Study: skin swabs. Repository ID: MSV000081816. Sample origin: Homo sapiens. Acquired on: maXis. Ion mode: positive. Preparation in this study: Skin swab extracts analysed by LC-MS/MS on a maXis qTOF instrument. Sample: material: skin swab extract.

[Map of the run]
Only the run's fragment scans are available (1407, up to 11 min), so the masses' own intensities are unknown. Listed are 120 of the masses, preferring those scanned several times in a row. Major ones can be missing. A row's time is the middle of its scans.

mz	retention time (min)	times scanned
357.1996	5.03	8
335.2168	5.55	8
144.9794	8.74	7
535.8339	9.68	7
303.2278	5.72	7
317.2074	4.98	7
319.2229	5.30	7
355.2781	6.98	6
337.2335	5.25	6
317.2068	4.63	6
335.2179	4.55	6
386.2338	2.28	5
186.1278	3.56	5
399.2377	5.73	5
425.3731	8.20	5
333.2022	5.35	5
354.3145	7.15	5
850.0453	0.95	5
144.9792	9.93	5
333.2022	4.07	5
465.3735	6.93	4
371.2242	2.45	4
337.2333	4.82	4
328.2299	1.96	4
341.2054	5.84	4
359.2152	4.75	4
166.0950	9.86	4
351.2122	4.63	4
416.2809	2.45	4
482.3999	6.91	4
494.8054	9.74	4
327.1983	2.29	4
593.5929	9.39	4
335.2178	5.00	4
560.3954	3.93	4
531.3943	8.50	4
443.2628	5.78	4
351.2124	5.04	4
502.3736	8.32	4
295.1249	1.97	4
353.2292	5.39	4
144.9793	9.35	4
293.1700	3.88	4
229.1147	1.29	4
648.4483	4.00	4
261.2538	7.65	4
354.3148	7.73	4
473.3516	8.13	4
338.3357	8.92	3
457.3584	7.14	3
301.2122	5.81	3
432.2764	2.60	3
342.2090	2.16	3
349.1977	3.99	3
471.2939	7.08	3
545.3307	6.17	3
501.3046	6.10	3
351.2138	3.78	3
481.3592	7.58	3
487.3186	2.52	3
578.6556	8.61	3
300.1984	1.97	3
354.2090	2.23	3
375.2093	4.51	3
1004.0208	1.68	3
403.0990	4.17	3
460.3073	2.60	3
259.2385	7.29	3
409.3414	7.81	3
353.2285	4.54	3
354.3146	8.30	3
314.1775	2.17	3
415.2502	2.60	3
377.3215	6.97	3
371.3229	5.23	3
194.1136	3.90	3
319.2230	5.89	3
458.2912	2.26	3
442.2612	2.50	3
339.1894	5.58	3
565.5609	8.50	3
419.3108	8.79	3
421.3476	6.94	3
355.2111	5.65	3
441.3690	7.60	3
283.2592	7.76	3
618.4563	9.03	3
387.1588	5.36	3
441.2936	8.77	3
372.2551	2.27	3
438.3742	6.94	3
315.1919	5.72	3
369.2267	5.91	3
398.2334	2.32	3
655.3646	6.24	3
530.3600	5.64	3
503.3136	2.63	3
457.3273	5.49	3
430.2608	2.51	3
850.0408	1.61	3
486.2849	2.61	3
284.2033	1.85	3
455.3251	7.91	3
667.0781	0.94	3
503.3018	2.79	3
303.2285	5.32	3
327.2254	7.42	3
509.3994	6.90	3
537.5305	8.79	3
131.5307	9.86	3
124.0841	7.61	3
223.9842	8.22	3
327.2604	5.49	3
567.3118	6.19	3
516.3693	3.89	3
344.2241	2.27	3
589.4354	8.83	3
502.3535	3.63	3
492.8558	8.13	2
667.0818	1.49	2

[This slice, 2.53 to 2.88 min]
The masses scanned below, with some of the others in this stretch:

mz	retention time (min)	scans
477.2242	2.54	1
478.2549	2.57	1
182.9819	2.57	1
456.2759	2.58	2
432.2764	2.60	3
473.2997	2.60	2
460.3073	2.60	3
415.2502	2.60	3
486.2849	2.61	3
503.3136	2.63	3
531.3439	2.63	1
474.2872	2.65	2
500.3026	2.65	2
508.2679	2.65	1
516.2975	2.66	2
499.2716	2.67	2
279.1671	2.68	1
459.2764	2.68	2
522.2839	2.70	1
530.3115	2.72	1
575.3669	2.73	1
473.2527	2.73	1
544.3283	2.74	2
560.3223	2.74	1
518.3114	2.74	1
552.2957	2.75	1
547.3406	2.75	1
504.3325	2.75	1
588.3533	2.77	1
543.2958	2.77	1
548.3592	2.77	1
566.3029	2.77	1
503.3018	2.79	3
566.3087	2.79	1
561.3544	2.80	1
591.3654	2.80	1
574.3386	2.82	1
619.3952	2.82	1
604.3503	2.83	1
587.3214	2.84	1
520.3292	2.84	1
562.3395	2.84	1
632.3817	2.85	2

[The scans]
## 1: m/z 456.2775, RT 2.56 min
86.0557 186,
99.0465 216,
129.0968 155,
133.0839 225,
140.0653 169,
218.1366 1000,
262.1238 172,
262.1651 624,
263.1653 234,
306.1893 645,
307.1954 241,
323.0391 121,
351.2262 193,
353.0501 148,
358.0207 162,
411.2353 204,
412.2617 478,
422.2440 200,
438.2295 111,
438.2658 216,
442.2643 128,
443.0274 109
Best ion formula, uncertain: C20H42NO10+. This ion alone may not settle the call.
Assigned peaks: 133.0839 C6H13O3+ | 218.1366 C10H20NO4+ | 262.1651 C12H24NO5+ | 306.1893 C14H28NO6+ | 438.2658 C20H40NO9+ (loss of H2O) | 442.2643 C19H40NO10+ (loss of CH2)

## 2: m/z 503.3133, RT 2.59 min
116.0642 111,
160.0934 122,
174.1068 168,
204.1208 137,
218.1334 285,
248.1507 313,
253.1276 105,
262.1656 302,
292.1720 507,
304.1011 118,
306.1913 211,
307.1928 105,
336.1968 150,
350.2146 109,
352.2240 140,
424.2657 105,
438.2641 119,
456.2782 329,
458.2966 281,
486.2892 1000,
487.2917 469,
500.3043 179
Level 4: C28H41F2N4O2+.
Assigned peaks: 160.0934 C8H12F2N+ | 174.1068 C9H14F2N+ | 204.1208 C10H16F2NO+ | 253.1276 C12H15F2N4+ | 336.1968 C22H26NO2+ | 352.2240 C23H30NO2+ | 424.2657 C27H35FNO2+ (loss of CH6FN3) | 456.2782 C27H36F2N3O+ (loss of CH5NO) | 458.2966 C27H38F2N3O+ (loss of CH3NO) | 486.2892 C28H38F2N3O2+ (loss of NH3)

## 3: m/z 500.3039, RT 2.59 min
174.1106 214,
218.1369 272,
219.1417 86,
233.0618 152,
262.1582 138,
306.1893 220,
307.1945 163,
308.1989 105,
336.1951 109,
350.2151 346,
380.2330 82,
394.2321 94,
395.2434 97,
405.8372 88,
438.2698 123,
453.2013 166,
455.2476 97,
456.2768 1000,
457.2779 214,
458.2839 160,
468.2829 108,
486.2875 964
Best ion formula, uncertain: C22H46NO11+. This ion alone may not settle the call.
Assigned peaks: 174.1106 C8H16NO3+ | 218.1369 C10H20NO4+ | 262.1582 C19H20N+ | 306.1893 C14H28NO6+ | 350.2151 C16H32NO7+ | 438.2698 C20H40NO9+ (loss of C2H6O2) | 455.2476 C20H39O11+ (loss of C2H7N) | 456.2768 C20H42NO10+ (loss of C2H4O) | 468.2829 C21H42NO10+ (loss of CH4O) | 486.2875 C21H44NO11+ (loss of CH2)

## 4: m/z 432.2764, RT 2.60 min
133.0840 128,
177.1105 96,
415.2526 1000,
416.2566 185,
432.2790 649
Likely Nonaethylene glycol, OCCOCCOCCOCCOCCOCCOCCOCCOCCO (C18H38O10, [M+NH4]+).
Chance of each structure for C18H38O10 [M+NH4]+: Nonaethylene glycol, OCCOCCOCCOCCOCCOCCOCCOCCOCCO, p=0.87 | not listed, p=0.13
Assigned peaks: 133.0840 C6H13O3+ (*CCOCCOCCO) | 177.1105 C8H17O4+ (*CCOCCOCCOCCO) | 415.2526 C18H39O10+ (loss of NH3) | 432.2790 C18H42NO10+ (precursor)

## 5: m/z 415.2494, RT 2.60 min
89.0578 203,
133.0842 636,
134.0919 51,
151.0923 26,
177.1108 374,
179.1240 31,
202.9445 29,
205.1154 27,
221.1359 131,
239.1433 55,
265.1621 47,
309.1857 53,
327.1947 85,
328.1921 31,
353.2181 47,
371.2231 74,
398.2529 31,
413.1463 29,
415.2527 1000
Comes out with scan 4, and the two masses fit one molecule, C18H38O10, as [M+NH4]+ there and [M+H]+ here. Likely Nonaethylene glycol, OCCOCCOCCOCCOCCOCCOCCOCCOCCO (C18H38O10, [M+H]+). A better scan would help confirm this.
Chance of each structure for C18H38O10 [M+H]+: Nonaethylene glycol, OCCOCCOCCOCCOCCOCCOCCOCCOCCO, p=0.74 | OCCOCCOCCOCC(COCCO)COCCOCCOCCO, p=0.08 | not listed, p=0.18
Assigned peaks: 89.0578 C4H9O2+ (*CCOCCO) | 133.0842 C6H13O3+ (*CCOCCOCCO) | 177.1108 C8H17O4+ (*CCOCCOCCOCCO) | 221.1359 C10H21O5+ (*CCOCCOCCOCCOCCO) | 265.1621 C12H25O6+ (*CCOCCOCCOCCOCCOCCO) | 353.2181 C16H33O8+ (*CCOCCOCCOCCOCCOCCOCCOCCO) | 371.2231 C16H35O9+ (loss of C2H4O) | 415.2527 C18H39O10+ (precursor)

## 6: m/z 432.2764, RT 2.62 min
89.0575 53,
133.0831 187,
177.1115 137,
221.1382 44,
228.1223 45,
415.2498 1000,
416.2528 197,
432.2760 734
[M+NH4]+ of C18H38O10; best candidate, uncertain: Nonaethylene glycol, OCCOCCOCCOCCOCCOCCOCCOCCOCCO.
Chance of each structure for C18H38O10 [M+NH4]+: Nonaethylene glycol, OCCOCCOCCOCCOCCOCCOCCOCCOCCO, p=0.64 | not listed, p=0.36
Assigned peaks: 177.1115 C8H17O4+ | 221.1382 C10H21O5+ | 228.1223 C11H18NO4+ | 415.2498 C18H39O10+ (loss of NH3) | 432.2760 C18H42NO10+ (precursor)

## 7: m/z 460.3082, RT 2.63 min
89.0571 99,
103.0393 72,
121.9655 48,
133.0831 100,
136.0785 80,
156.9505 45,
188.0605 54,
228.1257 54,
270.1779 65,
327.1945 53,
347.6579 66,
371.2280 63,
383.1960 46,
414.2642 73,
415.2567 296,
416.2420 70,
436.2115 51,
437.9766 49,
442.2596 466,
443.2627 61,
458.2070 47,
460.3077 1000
Precursor loses C2H6O to 414.2642. Formula: undetermined. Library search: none.

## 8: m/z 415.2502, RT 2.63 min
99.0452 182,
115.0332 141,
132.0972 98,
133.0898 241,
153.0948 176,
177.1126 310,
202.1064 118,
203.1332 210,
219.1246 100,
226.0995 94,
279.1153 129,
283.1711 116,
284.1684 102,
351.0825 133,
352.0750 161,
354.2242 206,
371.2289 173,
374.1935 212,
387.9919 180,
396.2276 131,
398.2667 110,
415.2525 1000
Appears at about the same time as scan 4, and together they fit one molecule, C18H38O10, as [M+NH4]+ there and [M+H]+ here. The ion is then C18H39O10+.

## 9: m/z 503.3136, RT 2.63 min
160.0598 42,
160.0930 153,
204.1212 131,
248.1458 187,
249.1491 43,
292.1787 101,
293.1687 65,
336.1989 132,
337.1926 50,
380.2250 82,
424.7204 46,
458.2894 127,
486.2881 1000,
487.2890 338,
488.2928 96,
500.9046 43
Precursor loses NH3 to 486.2881, CH3NO to 458.2894. Formula: undetermined. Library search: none.

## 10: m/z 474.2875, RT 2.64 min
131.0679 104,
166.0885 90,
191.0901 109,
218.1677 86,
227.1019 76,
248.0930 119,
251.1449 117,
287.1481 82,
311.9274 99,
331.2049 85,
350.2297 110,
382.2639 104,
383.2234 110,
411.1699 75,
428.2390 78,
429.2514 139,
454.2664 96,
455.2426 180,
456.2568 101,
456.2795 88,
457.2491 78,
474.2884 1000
Precursor loses H2O to 456.2795, C3H9NO2 to 383.2234. Formula: undetermined. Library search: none.

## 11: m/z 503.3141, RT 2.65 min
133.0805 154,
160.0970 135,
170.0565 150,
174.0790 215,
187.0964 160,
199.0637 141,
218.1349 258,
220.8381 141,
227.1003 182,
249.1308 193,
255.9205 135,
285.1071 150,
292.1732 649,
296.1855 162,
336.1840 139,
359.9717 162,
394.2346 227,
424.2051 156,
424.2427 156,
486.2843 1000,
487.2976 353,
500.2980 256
Precursor loses NH3 to 486.2843. Formula candidates: C28H41F2N4O2+ 0.75; C25H47N2O6S+ 0.24. If C28H41F2N4O2+: assigned ions: 424.2427 C27H32F2NO+, 394.2346 C26H30F2N+, 285.1071 C18H15F2O+, 249.1308 C15H18FO2+, 199.0637 C7H8FN4O2+, 187.0964 C10H11N4+, 133.0805 C7H11F2+. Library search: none.

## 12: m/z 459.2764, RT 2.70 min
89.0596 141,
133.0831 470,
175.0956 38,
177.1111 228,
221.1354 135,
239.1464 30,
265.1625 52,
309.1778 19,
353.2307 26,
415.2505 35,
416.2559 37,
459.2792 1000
The ion is C20H43O11+. A better scan would help confirm this.

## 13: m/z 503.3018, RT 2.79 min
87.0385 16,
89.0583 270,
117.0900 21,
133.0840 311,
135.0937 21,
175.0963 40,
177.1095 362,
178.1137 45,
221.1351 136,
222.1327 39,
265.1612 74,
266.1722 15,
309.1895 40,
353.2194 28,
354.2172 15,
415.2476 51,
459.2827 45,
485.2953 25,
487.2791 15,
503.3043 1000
[M+H]+ of C22H46O12: undecaethylene glycol, OCCOCCOCCOCCOCCOCCOCCOCCOCCOCCOCCO. Class: Organooxygen compounds.
Chance of each structure for C22H46O12 [M+H]+: undecaethylene glycol, OCCOCCOCCOCCOCCOCCOCCOCCOCCOCCOCCO, p=0.92 | not listed, p=0.08
Assigned peaks: 89.0583 C4H9O2+ (*CCOCCO) | 117.0900 C6H13O2+ | 133.0840 C6H13O3+ (*CCOCCOCCO) | 175.0963 C8H15O4+ | 309.1895 C14H29O7+ (*CCOCCOCCOCCOCCOCCOCCO) | 353.2194 C16H33O8+ (*CCOCCOCCOCCOCCOCCOCCOCCO) | 459.2827 C20H43O11+ (loss of C2H4O) | 485.2953 C22H45O11+ (loss of H2O) | 487.2791 C21H43O12+ (loss of CH4) | 503.3043 C22H47O12+ (precursor)

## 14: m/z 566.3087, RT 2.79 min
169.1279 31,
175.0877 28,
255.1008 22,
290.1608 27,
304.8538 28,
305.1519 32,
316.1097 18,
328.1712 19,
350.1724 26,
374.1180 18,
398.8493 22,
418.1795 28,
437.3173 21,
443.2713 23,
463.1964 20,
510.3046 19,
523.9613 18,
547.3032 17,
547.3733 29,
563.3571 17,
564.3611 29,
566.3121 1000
Best ion formula, uncertain: C24H49NNaO12+. This ion alone may not settle the call.

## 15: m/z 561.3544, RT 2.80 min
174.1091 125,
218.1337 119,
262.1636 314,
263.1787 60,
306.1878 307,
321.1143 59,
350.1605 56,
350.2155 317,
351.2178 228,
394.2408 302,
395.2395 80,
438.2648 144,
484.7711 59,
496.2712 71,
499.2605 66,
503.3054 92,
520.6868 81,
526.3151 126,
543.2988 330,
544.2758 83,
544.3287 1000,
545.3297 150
Best ion formula, uncertain: C24H53N2O12+.

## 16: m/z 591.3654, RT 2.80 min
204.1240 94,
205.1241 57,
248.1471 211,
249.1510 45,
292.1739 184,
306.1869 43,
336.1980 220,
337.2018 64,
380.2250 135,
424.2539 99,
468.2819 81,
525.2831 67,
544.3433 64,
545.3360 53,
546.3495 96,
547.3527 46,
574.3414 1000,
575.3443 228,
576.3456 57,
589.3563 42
Best ion formula, uncertain: C26H55O14+. A better scan would help confirm this.

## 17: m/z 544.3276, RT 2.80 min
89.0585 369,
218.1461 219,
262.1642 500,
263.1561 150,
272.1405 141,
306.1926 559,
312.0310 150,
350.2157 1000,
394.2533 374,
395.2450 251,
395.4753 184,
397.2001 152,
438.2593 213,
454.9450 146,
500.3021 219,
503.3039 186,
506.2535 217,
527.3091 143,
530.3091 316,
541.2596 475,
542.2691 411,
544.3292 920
Best ion formula, uncertain: C24H50NO12+. This ion alone may not settle the call.
Assigned peaks: 89.0585 C4H9O2+ | 262.1642 C12H24NO5+ | 306.1926 C14H28NO6+ | 350.2157 C16H32NO7+ | 395.2450 C22H35O6+ | 500.3021 C22H46NO11+ (loss of C2H4O) | 503.3039 C22H47O12+ (loss of C2H3N) | 527.3091 C24H47O12+ (loss of NH3) | 544.3292 C24H50NO12+ (precursor)

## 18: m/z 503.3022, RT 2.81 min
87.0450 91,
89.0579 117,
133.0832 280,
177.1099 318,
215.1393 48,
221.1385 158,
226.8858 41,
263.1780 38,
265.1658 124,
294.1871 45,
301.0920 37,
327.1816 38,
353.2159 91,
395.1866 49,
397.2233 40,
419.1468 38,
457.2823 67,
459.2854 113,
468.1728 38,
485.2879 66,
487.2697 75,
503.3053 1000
Likely undecaethylene glycol, OCCOCCOCCOCCOCCOCCOCCOCCOCCOCCOCCO (C22H46O12, [M+H]+).

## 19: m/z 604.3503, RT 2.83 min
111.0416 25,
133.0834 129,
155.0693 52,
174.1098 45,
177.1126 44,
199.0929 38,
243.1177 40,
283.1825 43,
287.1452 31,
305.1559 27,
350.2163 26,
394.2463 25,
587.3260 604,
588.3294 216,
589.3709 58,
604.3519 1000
Likely formula C26H50O14 ([M+NH4]+, ion C26H54NO14+). A better scan would help confirm this.
Chance of each structure for C26H50O14 [M+NH4]+: OCCOCCOCCOCCOCCOC1COC2C(OCCOCCOCCOCCOCCO)COC12 (in silico), p=0.08 | O=C(CCCCC(=O)OCCOCCOCCOCCOCCO)OCCOCCOCCOCCOCCO (in silico), p=0.03 | not listed, p=0.89
Assigned peaks: 155.0693 C8H11O3+ | 177.1126 C8H17O4+ | 243.1177 C19H15+ | 350.2163 C16H32NO7+ | 394.2463 C18H36NO8+ | 587.3260 C26H51O14+ (loss of NH3) | 604.3519 C26H54NO14+ (precursor)

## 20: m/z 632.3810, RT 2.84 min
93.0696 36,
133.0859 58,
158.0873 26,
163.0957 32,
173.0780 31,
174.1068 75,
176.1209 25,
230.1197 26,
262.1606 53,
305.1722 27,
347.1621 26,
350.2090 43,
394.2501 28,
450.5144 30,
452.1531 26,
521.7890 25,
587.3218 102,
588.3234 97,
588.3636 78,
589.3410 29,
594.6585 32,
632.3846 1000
Best ion formula, uncertain: C28H58NO14+. This ion alone may not settle the call.
Assigned peaks: 93.0696 C7H9+ | 133.0859 C6H13O3+ | 163.0957 C7H15O4+ | 230.1197 C14H16NO2+ | 262.1606 C19H20N+ | 305.1722 C18H25O4+ | 347.1621 C23H23O3+ | 587.3218 C26H51O14+ (loss of C2H7N) | 588.3234 C25H50NO14+ (loss of C3H8) | 588.3636 C26H54NO13+ (loss of C2H4O) | 589.3410 C26H53O14+ (loss of C2H5N) | 632.3846 C28H58NO14+ (precursor)

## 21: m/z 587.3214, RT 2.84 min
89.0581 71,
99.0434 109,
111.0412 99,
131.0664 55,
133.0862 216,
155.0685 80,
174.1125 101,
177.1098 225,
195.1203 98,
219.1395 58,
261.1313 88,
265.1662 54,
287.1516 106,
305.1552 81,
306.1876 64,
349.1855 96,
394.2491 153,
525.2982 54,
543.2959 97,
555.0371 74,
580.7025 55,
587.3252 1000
Comes out with scan 19, and together they fit one molecule, C26H50O14, as [M+NH4]+ there and [M+H]+ here. Without that clue: By mass alone: 89.0581 C4H9O2+. Often a marker: 89.0581 (polyethylene glycol unit); isomers are possible. Formula: undetermined. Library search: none.

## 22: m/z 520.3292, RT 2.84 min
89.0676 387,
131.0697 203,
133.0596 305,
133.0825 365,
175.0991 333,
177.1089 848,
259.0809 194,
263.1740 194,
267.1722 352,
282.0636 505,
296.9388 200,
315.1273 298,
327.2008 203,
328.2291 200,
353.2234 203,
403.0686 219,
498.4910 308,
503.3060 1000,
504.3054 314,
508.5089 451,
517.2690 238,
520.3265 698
Appears at about the same time as scan 13, and together they fit one molecule, C22H46O12, as [M+H]+ there and [M+NH4]+ here. The ion is then C22H50NO12+.

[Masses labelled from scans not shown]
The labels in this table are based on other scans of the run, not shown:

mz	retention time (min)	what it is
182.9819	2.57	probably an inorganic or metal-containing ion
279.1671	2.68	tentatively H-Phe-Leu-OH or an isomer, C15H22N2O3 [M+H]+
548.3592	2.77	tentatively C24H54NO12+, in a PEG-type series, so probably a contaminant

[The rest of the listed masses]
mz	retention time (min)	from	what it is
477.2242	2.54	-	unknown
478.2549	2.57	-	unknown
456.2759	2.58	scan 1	tentatively C20H42NO10+, in a PEG-type series, so probably a contaminant
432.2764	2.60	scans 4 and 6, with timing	probably [M+NH4]+ of the molecule that gives 415.2502 (likely Nonaethylene glycol), usually a lab contaminant
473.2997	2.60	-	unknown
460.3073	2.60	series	probably a PEG-type polymer or detergent, in a series with steps of C2H4O
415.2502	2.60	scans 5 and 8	likely Nonaethylene glycol, C18H38O10 [M+H]+, usually a lab contaminant
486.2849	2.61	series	probably a PEG-type polymer or detergent, in a series with steps of C2H4O
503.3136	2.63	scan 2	C28H41F2N4O2+
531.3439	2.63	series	probably a PEG-type polymer or detergent, in a series with steps of C2H4O
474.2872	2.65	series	probably a PEG-type polymer or detergent, in a series with steps of C2H4O
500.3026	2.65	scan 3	tentatively C22H46NO11+, in a PEG-type series, so probably a contaminant
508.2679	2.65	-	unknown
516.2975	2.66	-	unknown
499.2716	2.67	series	probably a PEG-type polymer or detergent, in a series with steps of C2H4O
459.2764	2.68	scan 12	probably C20H43O11+, in a PEG-type series, so probably a contaminant
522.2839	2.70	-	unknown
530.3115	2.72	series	probably a PEG-type polymer or detergent, in a series with steps of C2H4O
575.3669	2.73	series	probably a PEG-type polymer or detergent, in a series with steps of C2H4O
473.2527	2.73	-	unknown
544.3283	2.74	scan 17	tentatively C24H50NO12+, in a PEG-type series, so probably a contaminant
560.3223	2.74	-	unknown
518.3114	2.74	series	probably a PEG-type polymer or detergent, in a series with steps of C2H4O
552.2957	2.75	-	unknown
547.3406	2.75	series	probably a PEG-type polymer or detergent, in a series with steps of C2H4O
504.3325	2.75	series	probably a PEG-type polymer or detergent, in a series with steps of C2H4O
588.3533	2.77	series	probably a PEG-type polymer or detergent, in a series with steps of C2H4O
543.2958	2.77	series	probably a PEG-type polymer or detergent, in a series with steps of C2H4O
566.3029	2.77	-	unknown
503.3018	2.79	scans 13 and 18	undecaethylene glycol, C22H46O12 [M+H]+, usually a lab contaminant
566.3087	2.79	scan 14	tentatively C24H49NNaO12+
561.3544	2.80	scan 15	tentatively C24H53N2O12+
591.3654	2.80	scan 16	tentatively C26H55O14+, in a PEG-type series, so probably a contaminant
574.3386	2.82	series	probably a PEG-type polymer or detergent, in a series with steps of C2H4O
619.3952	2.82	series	probably a PEG-type polymer or detergent, in a series with steps of C2H4O
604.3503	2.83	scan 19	probably C26H50O14 [M+NH4]+
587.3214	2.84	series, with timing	probably [M+H]+ of the molecule that gives 604.3503 (C26H50O14)
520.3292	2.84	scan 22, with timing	probably [M+NH4]+ of the molecule that gives 503.3018 (undecaethylene glycol), usually a lab contaminant
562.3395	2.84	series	probably a PEG-type polymer or detergent, in a series with steps of C2H4O
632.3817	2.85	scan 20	tentatively C28H58NO14+, in a PEG-type series, so probably a contaminant

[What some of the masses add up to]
- At 2.60 min, 2 masses probably come from one molecule, likely Nonaethylene glycol (C18H38O10), usually a lab contaminant: 415.2502 [M+H]+ and 432.2764 [M+NH4]+.
- At 2.79 min, 2 masses probably come from one molecule, undecaethylene glycol (C22H46O12), usually a lab contaminant: 503.3018 [M+H]+ and 520.3292 [M+NH4]+.
- At 2.83 min, 2 masses probably come from one molecule, C26H50O14: 604.3503 [M+NH4]+ and 587.3214 [M+H]+.